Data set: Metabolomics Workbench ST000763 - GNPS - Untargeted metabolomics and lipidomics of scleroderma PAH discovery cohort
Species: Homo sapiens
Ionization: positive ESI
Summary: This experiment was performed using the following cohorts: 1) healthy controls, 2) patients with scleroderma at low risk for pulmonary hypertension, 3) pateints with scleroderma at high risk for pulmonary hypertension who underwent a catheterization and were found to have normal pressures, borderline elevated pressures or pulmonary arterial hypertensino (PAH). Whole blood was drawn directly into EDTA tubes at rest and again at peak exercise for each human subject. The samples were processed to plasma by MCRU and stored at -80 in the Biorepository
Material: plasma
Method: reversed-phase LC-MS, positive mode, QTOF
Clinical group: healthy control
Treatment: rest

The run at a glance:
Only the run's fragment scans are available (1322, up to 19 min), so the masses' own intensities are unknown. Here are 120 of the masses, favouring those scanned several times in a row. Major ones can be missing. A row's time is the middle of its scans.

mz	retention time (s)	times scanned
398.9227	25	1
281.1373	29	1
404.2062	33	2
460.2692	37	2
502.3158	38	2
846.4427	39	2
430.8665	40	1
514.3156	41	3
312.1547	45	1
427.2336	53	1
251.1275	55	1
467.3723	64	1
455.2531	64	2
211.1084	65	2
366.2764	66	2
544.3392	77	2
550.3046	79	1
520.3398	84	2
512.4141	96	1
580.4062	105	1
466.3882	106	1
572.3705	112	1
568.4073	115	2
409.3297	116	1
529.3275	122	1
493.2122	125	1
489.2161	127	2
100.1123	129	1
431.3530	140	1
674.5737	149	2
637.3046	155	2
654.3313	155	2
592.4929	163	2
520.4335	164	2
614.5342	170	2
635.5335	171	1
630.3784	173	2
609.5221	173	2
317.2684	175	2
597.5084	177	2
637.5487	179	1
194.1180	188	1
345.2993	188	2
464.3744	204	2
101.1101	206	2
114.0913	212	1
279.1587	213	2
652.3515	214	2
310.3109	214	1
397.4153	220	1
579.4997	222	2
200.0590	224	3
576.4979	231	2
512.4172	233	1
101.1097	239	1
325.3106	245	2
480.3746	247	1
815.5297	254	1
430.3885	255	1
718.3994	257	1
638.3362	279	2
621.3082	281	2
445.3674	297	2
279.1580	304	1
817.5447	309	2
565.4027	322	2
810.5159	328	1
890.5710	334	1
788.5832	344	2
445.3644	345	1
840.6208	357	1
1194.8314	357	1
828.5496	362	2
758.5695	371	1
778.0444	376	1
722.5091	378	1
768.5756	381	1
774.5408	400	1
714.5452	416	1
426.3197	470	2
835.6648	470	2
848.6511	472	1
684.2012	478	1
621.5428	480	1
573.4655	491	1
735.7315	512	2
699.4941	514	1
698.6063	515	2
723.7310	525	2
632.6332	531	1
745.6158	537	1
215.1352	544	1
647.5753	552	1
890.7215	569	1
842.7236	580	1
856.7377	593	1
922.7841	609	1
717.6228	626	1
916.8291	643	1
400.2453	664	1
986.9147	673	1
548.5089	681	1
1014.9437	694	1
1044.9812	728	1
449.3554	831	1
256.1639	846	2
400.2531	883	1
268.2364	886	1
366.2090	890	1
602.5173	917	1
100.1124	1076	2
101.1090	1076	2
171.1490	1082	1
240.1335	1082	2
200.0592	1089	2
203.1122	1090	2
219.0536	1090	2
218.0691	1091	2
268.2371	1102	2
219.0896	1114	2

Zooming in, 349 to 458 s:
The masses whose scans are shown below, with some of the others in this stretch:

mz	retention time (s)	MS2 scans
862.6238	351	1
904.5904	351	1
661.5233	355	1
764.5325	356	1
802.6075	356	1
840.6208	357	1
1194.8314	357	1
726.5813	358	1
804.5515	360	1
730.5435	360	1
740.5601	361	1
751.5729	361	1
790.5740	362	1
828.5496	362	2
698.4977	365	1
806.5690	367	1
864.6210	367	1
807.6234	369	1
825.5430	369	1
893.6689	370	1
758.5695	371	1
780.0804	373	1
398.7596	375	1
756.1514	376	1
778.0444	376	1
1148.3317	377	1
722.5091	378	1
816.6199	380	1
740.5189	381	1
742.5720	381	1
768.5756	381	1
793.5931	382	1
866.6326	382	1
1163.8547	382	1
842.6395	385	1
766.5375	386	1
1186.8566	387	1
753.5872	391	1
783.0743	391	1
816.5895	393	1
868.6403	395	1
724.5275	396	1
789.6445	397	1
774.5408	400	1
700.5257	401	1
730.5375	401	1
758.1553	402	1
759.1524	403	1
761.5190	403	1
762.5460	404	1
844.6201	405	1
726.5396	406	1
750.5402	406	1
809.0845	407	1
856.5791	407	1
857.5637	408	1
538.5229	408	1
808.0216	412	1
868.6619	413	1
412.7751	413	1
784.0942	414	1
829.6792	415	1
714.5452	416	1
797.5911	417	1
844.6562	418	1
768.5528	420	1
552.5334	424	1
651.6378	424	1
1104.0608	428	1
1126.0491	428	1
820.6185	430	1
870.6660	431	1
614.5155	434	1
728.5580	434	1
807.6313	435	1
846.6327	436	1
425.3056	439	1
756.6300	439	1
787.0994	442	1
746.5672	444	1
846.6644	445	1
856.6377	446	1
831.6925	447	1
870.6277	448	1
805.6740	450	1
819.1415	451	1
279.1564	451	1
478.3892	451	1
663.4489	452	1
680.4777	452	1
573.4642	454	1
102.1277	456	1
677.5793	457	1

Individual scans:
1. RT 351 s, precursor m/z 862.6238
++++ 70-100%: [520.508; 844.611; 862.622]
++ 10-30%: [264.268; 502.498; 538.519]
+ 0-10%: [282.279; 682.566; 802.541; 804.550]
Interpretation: A weak lead: Hex2Cer 34:1;O2, C46H87NO13, [M+H]+.
Fragment ions:
  264.268 C18H34N+
  502.498 C34H64NO+
  520.508 C34H66NO2+
  538.519 C34H68NO3+
  682.566 C40H76NO7+
  804.550 C42H78NO13+
  844.611 C46H86NO12+
  862.622 C46H88NO13+ precursor

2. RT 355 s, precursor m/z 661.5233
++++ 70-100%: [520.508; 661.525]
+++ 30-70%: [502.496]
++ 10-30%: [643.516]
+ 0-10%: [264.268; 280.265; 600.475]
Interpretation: Probably PE-Cer 34:1;O2, C36H73N2O6P, as [M+H]+.
Fragment ions:
  264.268 C18H34N+
  280.265 C18H34NO+
  502.496 C34H64NO+
  520.508 C34H66NO2+
  600.475 C34H67NO5P+
  643.516 C36H72N2O5P+
  661.525 C36H74N2O6P+ precursor

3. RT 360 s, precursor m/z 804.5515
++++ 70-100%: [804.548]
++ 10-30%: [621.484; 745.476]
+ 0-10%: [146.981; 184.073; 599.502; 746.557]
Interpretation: Likely formula C44H80NO8P ([M+Na]+, ion C44H80NNaO8P+). Class: Glycerophospholipids.
Fragment ions:
  146.981 C2H5NaO4P+
  745.476 C41H71NaO8P+
  804.548 C44H80NNaO8P+ precursor

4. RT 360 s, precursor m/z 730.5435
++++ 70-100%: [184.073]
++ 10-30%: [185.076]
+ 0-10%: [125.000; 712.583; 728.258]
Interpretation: Ion formula probably C40H77NO8P+. Class: Glycerophospholipids.
Fragment ions:
  184.073 C5H15NO4P+

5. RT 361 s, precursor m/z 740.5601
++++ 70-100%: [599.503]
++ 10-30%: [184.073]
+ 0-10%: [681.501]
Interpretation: The ion is C42H79NO7P+.
Fragment ions:
  184.073 C5H15NO4P+
  599.503 C39H67O4+

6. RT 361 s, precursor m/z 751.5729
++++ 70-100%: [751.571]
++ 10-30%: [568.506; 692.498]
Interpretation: Lipid SM 36:2;O2 (C41H81N2O6P, [M+Na]+); chains and positions are not fixed.
Fragment ions:
  692.498 C38H72NNaO6P+
  751.571 C41H81N2NaO6P+ precursor

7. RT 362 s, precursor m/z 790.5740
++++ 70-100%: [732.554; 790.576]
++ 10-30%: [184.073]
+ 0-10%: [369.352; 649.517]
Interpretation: Ion formula probably C46H81NO7P+. This scan alone may not settle the call.

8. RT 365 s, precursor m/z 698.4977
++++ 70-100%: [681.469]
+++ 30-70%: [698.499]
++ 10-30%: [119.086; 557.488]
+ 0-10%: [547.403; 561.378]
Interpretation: Ion formula probably C42H68NO7+.
Possible structures for C42H64O7 [M+NH4]+ (probability):
  CCCCCCCCCCCCCCCCCC(=O)OCC(O)C1OC(c2ccc(C)c(C)c2)OC2COC(c3ccc(C)c(C)c3)OC21, p=0.14
  not listed, p=0.86
Fragment ions:
  119.086 C9H11+
  681.469 C42H65O7+
  698.499 C42H68NO7+ precursor

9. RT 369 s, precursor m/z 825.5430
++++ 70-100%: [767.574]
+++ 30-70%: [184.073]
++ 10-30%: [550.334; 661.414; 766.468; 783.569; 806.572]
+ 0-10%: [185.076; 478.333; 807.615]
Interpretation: Ion formula probably C44H78N2O10P+. This scan alone may not settle the call.

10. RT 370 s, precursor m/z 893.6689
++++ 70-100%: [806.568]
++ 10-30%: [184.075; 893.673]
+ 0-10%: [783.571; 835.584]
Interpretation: Likely formula C51H90NO8P ([M+NH4]+, ion C51H94N2O8P+).
Fragment ions:
  806.568 C46H81NO8P+
  893.673 C51H94N2O8P+ precursor

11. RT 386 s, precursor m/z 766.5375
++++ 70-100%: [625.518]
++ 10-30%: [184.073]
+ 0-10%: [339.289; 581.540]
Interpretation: The ion is C43H77NO8P+.

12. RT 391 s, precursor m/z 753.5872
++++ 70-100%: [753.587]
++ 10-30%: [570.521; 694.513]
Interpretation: Lipid SM 36:1;O2 (C41H83N2O6P, [M+Na]+); chains and positions are not fixed.
Fragment ions:
  694.513 C38H74NNaO6P+
  753.587 C41H83N2NaO6P+ precursor

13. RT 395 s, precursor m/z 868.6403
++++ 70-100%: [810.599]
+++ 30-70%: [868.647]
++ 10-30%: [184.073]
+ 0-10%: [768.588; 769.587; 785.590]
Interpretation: Ion formula probably C49H91NO9P+. Another ion of the same compound would help confirm this.
Fragment ions:
  184.073 C5H15NO4P+
  768.588 C44H83NO7P+
  810.599 C46H85NO8P+
  868.647 C49H91NO9P+ precursor

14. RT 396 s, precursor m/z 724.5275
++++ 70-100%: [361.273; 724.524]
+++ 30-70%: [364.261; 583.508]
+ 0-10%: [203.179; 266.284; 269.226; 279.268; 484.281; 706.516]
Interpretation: A weak lead: PE O-36:5, C41H74NO7P, [M+H]+.
Fragment ions:
  203.179 C15H23+
  266.284 C18H36N+
  269.226 C20H29+
  279.268 C19H35O+
  361.273 C23H37O3+
  364.261 C18H39NO4P+
  484.281 C25H43NO6P+
  583.508 C39H67O3+
  706.516 C41H73NO6P+
  724.524 C41H75NO7P+ precursor

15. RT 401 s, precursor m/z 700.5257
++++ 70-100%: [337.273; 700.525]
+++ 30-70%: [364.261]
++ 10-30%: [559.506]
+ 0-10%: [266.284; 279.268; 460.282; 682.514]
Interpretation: A weak lead: PE O-34:3, C39H74NO7P, [M+H]+.
Fragment ions:
  279.268 C19H35O+
  337.273 C21H37O3+
  460.282 C23H43NO6P+
  559.506 C37H67O3+
  700.525 C39H75NO7P+ precursor

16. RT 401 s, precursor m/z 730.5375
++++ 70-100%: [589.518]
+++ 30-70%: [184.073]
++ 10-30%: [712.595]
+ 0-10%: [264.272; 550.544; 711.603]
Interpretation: The ion is C40H77NO8P+. Class: Glycerophospholipids.
Fragment ions:
  184.073 C5H15NO4P+
  589.518 C38H69O4+

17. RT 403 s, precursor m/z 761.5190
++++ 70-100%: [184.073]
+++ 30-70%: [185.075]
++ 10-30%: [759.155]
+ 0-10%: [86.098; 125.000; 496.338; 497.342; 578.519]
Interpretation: Probably SM 38:8;O3, C43H73N2O7P, as [M+H]+.
Fragment ions:
  125.000 C2H6O4P+
  184.073 C5H15NO4P+

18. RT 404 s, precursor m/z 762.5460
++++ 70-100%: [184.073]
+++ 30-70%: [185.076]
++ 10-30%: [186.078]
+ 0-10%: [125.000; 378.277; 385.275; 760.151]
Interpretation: Lipid: PC O-36:7 (C44H76NO7P, [M+H]+).
Fragment ions:
  125.000 C2H6O4P+
  184.073 C5H15NO4P+

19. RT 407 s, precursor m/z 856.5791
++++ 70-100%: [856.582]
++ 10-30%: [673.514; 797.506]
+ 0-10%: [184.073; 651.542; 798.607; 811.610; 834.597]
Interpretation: Likely formula C48H84NO8P ([M+Na]+, ion C48H84NNaO8P+). Class: Glycerophospholipids.
Fragment ions:
  651.542 C38H77NaO4P+
  797.506 C45H75NaO8P+
  856.582 C48H84NNaO8P+ precursor

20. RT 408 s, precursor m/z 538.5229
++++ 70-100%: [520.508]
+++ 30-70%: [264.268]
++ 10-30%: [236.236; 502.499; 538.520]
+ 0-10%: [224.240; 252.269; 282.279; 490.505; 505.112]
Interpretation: [M+H]+ of Cer 18:1;O2/16:0, C34H67NO3; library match, given at the level the spectrum supports. Belongs to ceramide.
Fragment ions:
  252.269 C17H34N+
  264.268 C18H34N+
  282.279 C18H36NO+
  502.499 C34H64NO+
  520.508 C34H66NO2+
  538.520 C34H68NO3+ precursor

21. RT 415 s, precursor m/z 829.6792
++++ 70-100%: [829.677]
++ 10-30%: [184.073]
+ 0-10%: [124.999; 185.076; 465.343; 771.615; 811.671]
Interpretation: Likely formula C47H93N2O7P ([M+H]+, ion C47H94N2O7P+). This scan alone may not settle the call.
Fragment ions:
  184.073 C5H15NO4P+
  465.343 C23H50N2O5P+
  811.671 C47H92N2O6P+
  829.677 C47H94N2O7P+ precursor

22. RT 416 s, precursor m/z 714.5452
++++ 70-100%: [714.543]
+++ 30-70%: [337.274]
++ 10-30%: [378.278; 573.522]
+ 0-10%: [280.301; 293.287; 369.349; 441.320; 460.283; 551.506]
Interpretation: Ion formula probably C40H77NO7P+.
Fragment ions:
  337.274 C21H37O3+
  369.349 C27H45+
  460.283 C23H43NO6P+
  551.506 C35H67O4+
  573.522 C38H69O3+
  714.543 C40H77NO7P+ precursor

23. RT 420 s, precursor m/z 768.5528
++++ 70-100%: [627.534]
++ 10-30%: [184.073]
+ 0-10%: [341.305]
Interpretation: The ion is C43H79NO8P+. Class: Glycerophospholipids.
Fragment ions:
  184.073 C5H15NO4P+
  341.305 C21H41O3+
  627.534 C41H71O4+

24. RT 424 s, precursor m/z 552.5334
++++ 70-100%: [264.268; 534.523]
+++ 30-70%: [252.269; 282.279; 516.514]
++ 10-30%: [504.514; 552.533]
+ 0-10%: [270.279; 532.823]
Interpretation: Fragments are those of a ceramide. Mass fits Cer 18:1;O2/17:0, C35H69NO3, as [M+H]+. Double-bond positions are not determined.
Fragment ions:
  252.269 C17H34N+
  264.268 C18H34N+
  270.279 C17H36NO+
  282.279 C18H36NO+
  504.514 C34H66NO+
  516.514 C35H66NO+
  534.523 C35H68NO2+
  552.533 C35H70NO3+ precursor

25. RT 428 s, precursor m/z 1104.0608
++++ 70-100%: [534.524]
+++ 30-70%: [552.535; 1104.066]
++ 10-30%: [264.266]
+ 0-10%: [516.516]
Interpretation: Comes out with scan 24, and the two masses fit one molecule, C35H69NO3, as [M+H]+ there and [2M+H]+ here. The ion is then C70H139N2O6+.

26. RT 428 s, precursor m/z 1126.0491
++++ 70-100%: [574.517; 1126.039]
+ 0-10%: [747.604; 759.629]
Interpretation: Appears at about the same time as scan 24, and together they fit one molecule, C35H69NO3, as [M+H]+ there and [2M+Na]+ here. That would make the ion C70H138N2NaO6+.

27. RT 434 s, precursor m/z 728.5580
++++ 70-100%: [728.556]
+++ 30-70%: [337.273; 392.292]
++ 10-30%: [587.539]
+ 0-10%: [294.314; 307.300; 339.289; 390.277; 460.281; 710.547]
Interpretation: A weak lead: PE O-36:3, C41H78NO7P, [M+H]+.
Fragment ions:
  307.300 C21H39O+
  337.273 C21H37O3+
  339.289 C21H39O3+
  460.281 C23H43NO6P+
  587.539 C39H71O3+
  710.547 C41H77NO6P+
  728.556 C41H79NO7P+ precursor

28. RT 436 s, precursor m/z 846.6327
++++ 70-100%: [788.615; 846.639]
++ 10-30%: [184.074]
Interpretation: Likely formula C50H88NO7P ([M+H]+, ion C50H89NO7P+).
Fragment ions:
  184.074 C5H15NO4P+
  846.639 C50H89NO7P+ precursor

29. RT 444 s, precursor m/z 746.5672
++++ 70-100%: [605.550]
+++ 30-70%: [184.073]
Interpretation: The ion is C41H81NO8P+. Class: Glycerophospholipids.
Fragment ions:
  184.073 C5H15NO4P+
  605.550 C39H73O4+

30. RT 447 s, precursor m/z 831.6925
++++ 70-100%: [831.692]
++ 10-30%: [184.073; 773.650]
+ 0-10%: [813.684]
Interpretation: Probably SM 42:1;O3, C47H95N2O7P, as [M+H]+. This scan alone may not settle the call.
Fragment ions:
  184.073 C5H15NO4P+
  773.650 C44H90N2O6P+
  831.692 C47H96N2O7P+ precursor

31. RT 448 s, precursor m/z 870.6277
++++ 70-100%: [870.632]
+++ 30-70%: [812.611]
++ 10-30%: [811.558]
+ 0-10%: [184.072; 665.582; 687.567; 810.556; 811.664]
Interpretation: Probably PC O-42:6, C50H90NO7P, as [M+Na]+.
Fragment ions:
  811.558 C47H81NaO7P+
  870.632 C50H90NNaO7P+ precursor

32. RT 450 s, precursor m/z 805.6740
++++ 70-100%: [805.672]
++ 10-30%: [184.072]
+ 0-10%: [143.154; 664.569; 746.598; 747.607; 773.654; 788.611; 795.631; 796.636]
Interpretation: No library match. No formula scored well. Neutral losses: C3H9N to 746.598. By mass alone: 143.154 C8H19N2+.

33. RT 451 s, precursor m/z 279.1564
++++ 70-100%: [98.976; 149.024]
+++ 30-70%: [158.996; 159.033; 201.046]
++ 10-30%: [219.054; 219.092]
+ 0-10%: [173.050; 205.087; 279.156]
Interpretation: Reads as calcium adduct ion (CaC10H27N2O4+).

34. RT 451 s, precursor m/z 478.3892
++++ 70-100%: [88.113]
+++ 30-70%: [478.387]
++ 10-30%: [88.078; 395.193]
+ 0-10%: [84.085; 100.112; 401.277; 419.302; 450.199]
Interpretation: The ion is C29H52NO4+. This scan alone may not settle the call.
Fragment ions:
  88.113 C5H14N+
  478.387 C29H52NO4+ precursor

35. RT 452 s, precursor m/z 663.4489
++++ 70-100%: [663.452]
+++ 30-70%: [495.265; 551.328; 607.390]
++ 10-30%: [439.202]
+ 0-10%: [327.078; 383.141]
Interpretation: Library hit: Tris(2,4-di-tert-butylphenyl)phosphate; C42H63O4P; [M+H]+; CC(C)(C)c1cc(C(C)(C)C)ccc1OP(=O)(Oc1ccc(C(C)(C)C)cc1C(C)(C)C)Oc1ccc(C(C)(C)C)cc1C(C)(C)C. Compound class: Organic phosphoric acids and derivatives.
Fragment ions:
  383.141 C22H24O4P+
  439.202 C26H32O4P+
  495.265 C30H40O4P+
  551.328 C34H48O4P+
  607.390 C38H56O4P+
  663.452 C42H64O4P+ precursor

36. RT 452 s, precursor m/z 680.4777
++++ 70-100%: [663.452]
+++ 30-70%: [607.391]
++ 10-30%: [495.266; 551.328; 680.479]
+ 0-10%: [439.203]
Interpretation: Appears at about the same time as scan 35, and together they fit one molecule, C42H63O4P, as [M+H]+ there and [M+NH4]+ here. [M+NH4]+ of C42H63O4P, probably Tris(2,4-di-tert-butylphenyl)phosphate, CC(C)(C)c1ccc(OP(=O)(Oc2ccc(C(C)(C)C)cc2C(C)(C)C)Oc2ccc(C(C)(C)C)cc2C(C)(C)C)c(C(C)(C)C)c1. Class: Organic phosphoric acids and derivatives.
Possible structures for C42H63O4P [M+NH4]+ (probability):
  Tris(2,4-di-tert-butylphenyl)phosphate, CC(C)(C)c1ccc(OP(=O)(Oc2ccc(C(C)(C)C)cc2C(C)(C)C)Oc2ccc(C(C)(C)C)cc2C(C)(C)C)c(C(C)(C)C)c1, p=0.73
  tris(3,5-ditert-butylphenyl) phosphate, CC(C)(C)c1cc(OP(=O)(Oc2cc(C(C)(C)C)cc(C(C)(C)C)c2)Oc2cc(C(C)(C)C)cc(C(C)(C)C)c2)cc(C(C)(C)C)c1, p=0.04
  not listed, p=0.23
Fragment ions:
  439.203 C26H32O4P+
  495.266 C30H40O4P+
  551.328 C34H48O4P+
  607.391 C38H56O4P+
  663.452 C42H64O4P+
  680.479 C42H67NO4P+ precursor

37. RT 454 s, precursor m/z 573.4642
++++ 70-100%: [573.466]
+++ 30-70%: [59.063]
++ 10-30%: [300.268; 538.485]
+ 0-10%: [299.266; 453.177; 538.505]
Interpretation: Ion formula probably C35H66KO3+. Another ion of the same compound would help confirm this.

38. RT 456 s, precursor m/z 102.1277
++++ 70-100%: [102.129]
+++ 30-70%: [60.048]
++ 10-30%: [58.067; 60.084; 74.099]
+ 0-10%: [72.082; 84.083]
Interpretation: Ion formula probably C6H16N+.

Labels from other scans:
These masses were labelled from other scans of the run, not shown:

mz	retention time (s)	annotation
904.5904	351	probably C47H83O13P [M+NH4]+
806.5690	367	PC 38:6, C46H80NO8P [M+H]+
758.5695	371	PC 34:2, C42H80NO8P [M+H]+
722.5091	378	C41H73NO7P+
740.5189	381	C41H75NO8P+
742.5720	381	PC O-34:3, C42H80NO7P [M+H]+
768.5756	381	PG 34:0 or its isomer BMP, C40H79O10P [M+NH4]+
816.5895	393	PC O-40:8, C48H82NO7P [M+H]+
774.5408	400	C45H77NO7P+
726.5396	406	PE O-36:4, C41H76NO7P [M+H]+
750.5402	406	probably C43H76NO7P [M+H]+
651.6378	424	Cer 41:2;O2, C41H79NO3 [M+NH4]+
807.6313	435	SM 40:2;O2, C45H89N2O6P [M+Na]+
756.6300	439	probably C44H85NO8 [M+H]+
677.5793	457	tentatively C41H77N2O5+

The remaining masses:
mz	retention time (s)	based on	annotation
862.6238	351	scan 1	tentatively Hex2Cer 34:1;O2, C46H87NO13 [M+H]+
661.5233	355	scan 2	likely PE-Cer 34:1;O2, C36H73N2O6P [M+H]+
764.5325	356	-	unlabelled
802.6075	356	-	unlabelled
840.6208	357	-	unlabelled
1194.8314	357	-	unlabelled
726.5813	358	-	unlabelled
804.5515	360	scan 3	probably C44H80NO8P [M+Na]+
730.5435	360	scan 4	tentatively C40H77NO8P+
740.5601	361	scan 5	C42H79NO7P+
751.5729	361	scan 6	SM 36:2;O2, C41H81N2O6P [M+Na]+
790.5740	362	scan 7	tentatively C46H81NO7P+
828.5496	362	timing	probably [M+Na]+ of the molecule that gives 806.5690 (PC 38:6)
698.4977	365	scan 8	tentatively C42H68NO7+
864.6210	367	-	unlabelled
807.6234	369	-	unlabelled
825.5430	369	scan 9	tentatively C44H78N2O10P+
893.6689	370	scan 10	probably C51H90NO8P [M+NH4]+
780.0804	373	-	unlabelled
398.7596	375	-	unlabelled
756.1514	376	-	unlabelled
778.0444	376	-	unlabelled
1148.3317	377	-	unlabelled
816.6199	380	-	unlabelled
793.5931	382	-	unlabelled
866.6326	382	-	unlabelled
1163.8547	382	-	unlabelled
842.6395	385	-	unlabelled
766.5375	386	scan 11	probably C43H77NO8P+
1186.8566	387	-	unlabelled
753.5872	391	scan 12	SM 36:1;O2, C41H83N2O6P [M+Na]+
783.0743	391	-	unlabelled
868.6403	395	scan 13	tentatively C49H91NO9P+
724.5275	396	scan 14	tentatively PE O-36:5, C41H74NO7P [M+H]+
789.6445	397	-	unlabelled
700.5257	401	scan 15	tentatively PE O-34:3, C39H74NO7P [M+H]+
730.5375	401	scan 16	C40H77NO8P+
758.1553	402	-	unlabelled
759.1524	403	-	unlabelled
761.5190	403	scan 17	likely SM 38:8;O3, C43H73N2O7P [M+H]+
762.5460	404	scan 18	PC O-36:7, C44H76NO7P [M+H]+
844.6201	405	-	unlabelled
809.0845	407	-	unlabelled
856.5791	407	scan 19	probably C48H84NO8P [M+Na]+
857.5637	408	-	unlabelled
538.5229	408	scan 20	putatively Cer 18:1;O2/16:0, C34H67NO3 [M+H]+
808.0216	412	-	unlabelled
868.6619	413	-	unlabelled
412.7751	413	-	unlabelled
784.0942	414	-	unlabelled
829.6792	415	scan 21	probably C47H93N2O7P [M+H]+
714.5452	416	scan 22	tentatively C40H77NO7P+
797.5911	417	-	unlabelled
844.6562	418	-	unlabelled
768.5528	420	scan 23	C43H79NO8P+
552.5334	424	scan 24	Cer 18:1;O2/17:0, C35H69NO3 [M+H]+
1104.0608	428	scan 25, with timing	probably [2M+H]+ of the molecule that gives 552.5334 (Cer 18:1;O2/17:0)
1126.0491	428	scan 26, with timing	probably [2M+Na]+ of the molecule that gives 552.5334 (Cer 18:1;O2/17:0)
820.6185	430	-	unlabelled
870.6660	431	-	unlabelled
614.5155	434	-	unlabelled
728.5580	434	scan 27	tentatively PE O-36:3, C41H78NO7P [M+H]+
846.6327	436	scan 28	probably C50H88NO7P [M+H]+
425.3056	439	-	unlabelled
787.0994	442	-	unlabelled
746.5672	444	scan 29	C41H81NO8P+
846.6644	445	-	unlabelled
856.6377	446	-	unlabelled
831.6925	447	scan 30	likely SM 42:1;O3, C47H95N2O7P [M+H]+
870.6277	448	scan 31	likely PC O-42:6, C50H90NO7P [M+Na]+
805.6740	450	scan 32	unlabelled
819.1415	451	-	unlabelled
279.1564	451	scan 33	probably a calcium adduct ion
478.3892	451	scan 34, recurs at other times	probably C29H52NO4+ (perhaps background, or a peak's tail)
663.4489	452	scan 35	putatively Tris(2,4-di-tert-butylphenyl)phosphate, C42H63O4P [M+H]+, usually a lab contaminant
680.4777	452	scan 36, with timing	probably [M+NH4]+ of the molecule that gives 663.4489 (putatively Tris(2,4-di-tert-butylphenyl)phosphate), usually a lab contaminant
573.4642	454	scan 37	tentatively C35H66KO3+
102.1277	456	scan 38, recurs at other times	tentatively C6H16N+ (perhaps background, or a peak's tail)

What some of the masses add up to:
- At 367 s, 2 masses probably come from one molecule, PC 38:6 (C46H80NO8P): 806.5690 [M+H]+ and 828.5496 [M+Na]+.
- At 424 s, 3 masses probably come from one molecule, Cer 18:1;O2/17:0 (C35H69NO3): 552.5334 [M+H]+, 1104.0608 [2M+H]+ and 1126.0491 [2M+Na]+.
- At 452 s, 2 masses probably come from one molecule, putatively Tris(2,4-di-tert-butylphenyl)phosphate (C42H63O4P), usually a lab contaminant: 663.4489 [M+H]+ and 680.4777 [M+NH4]+.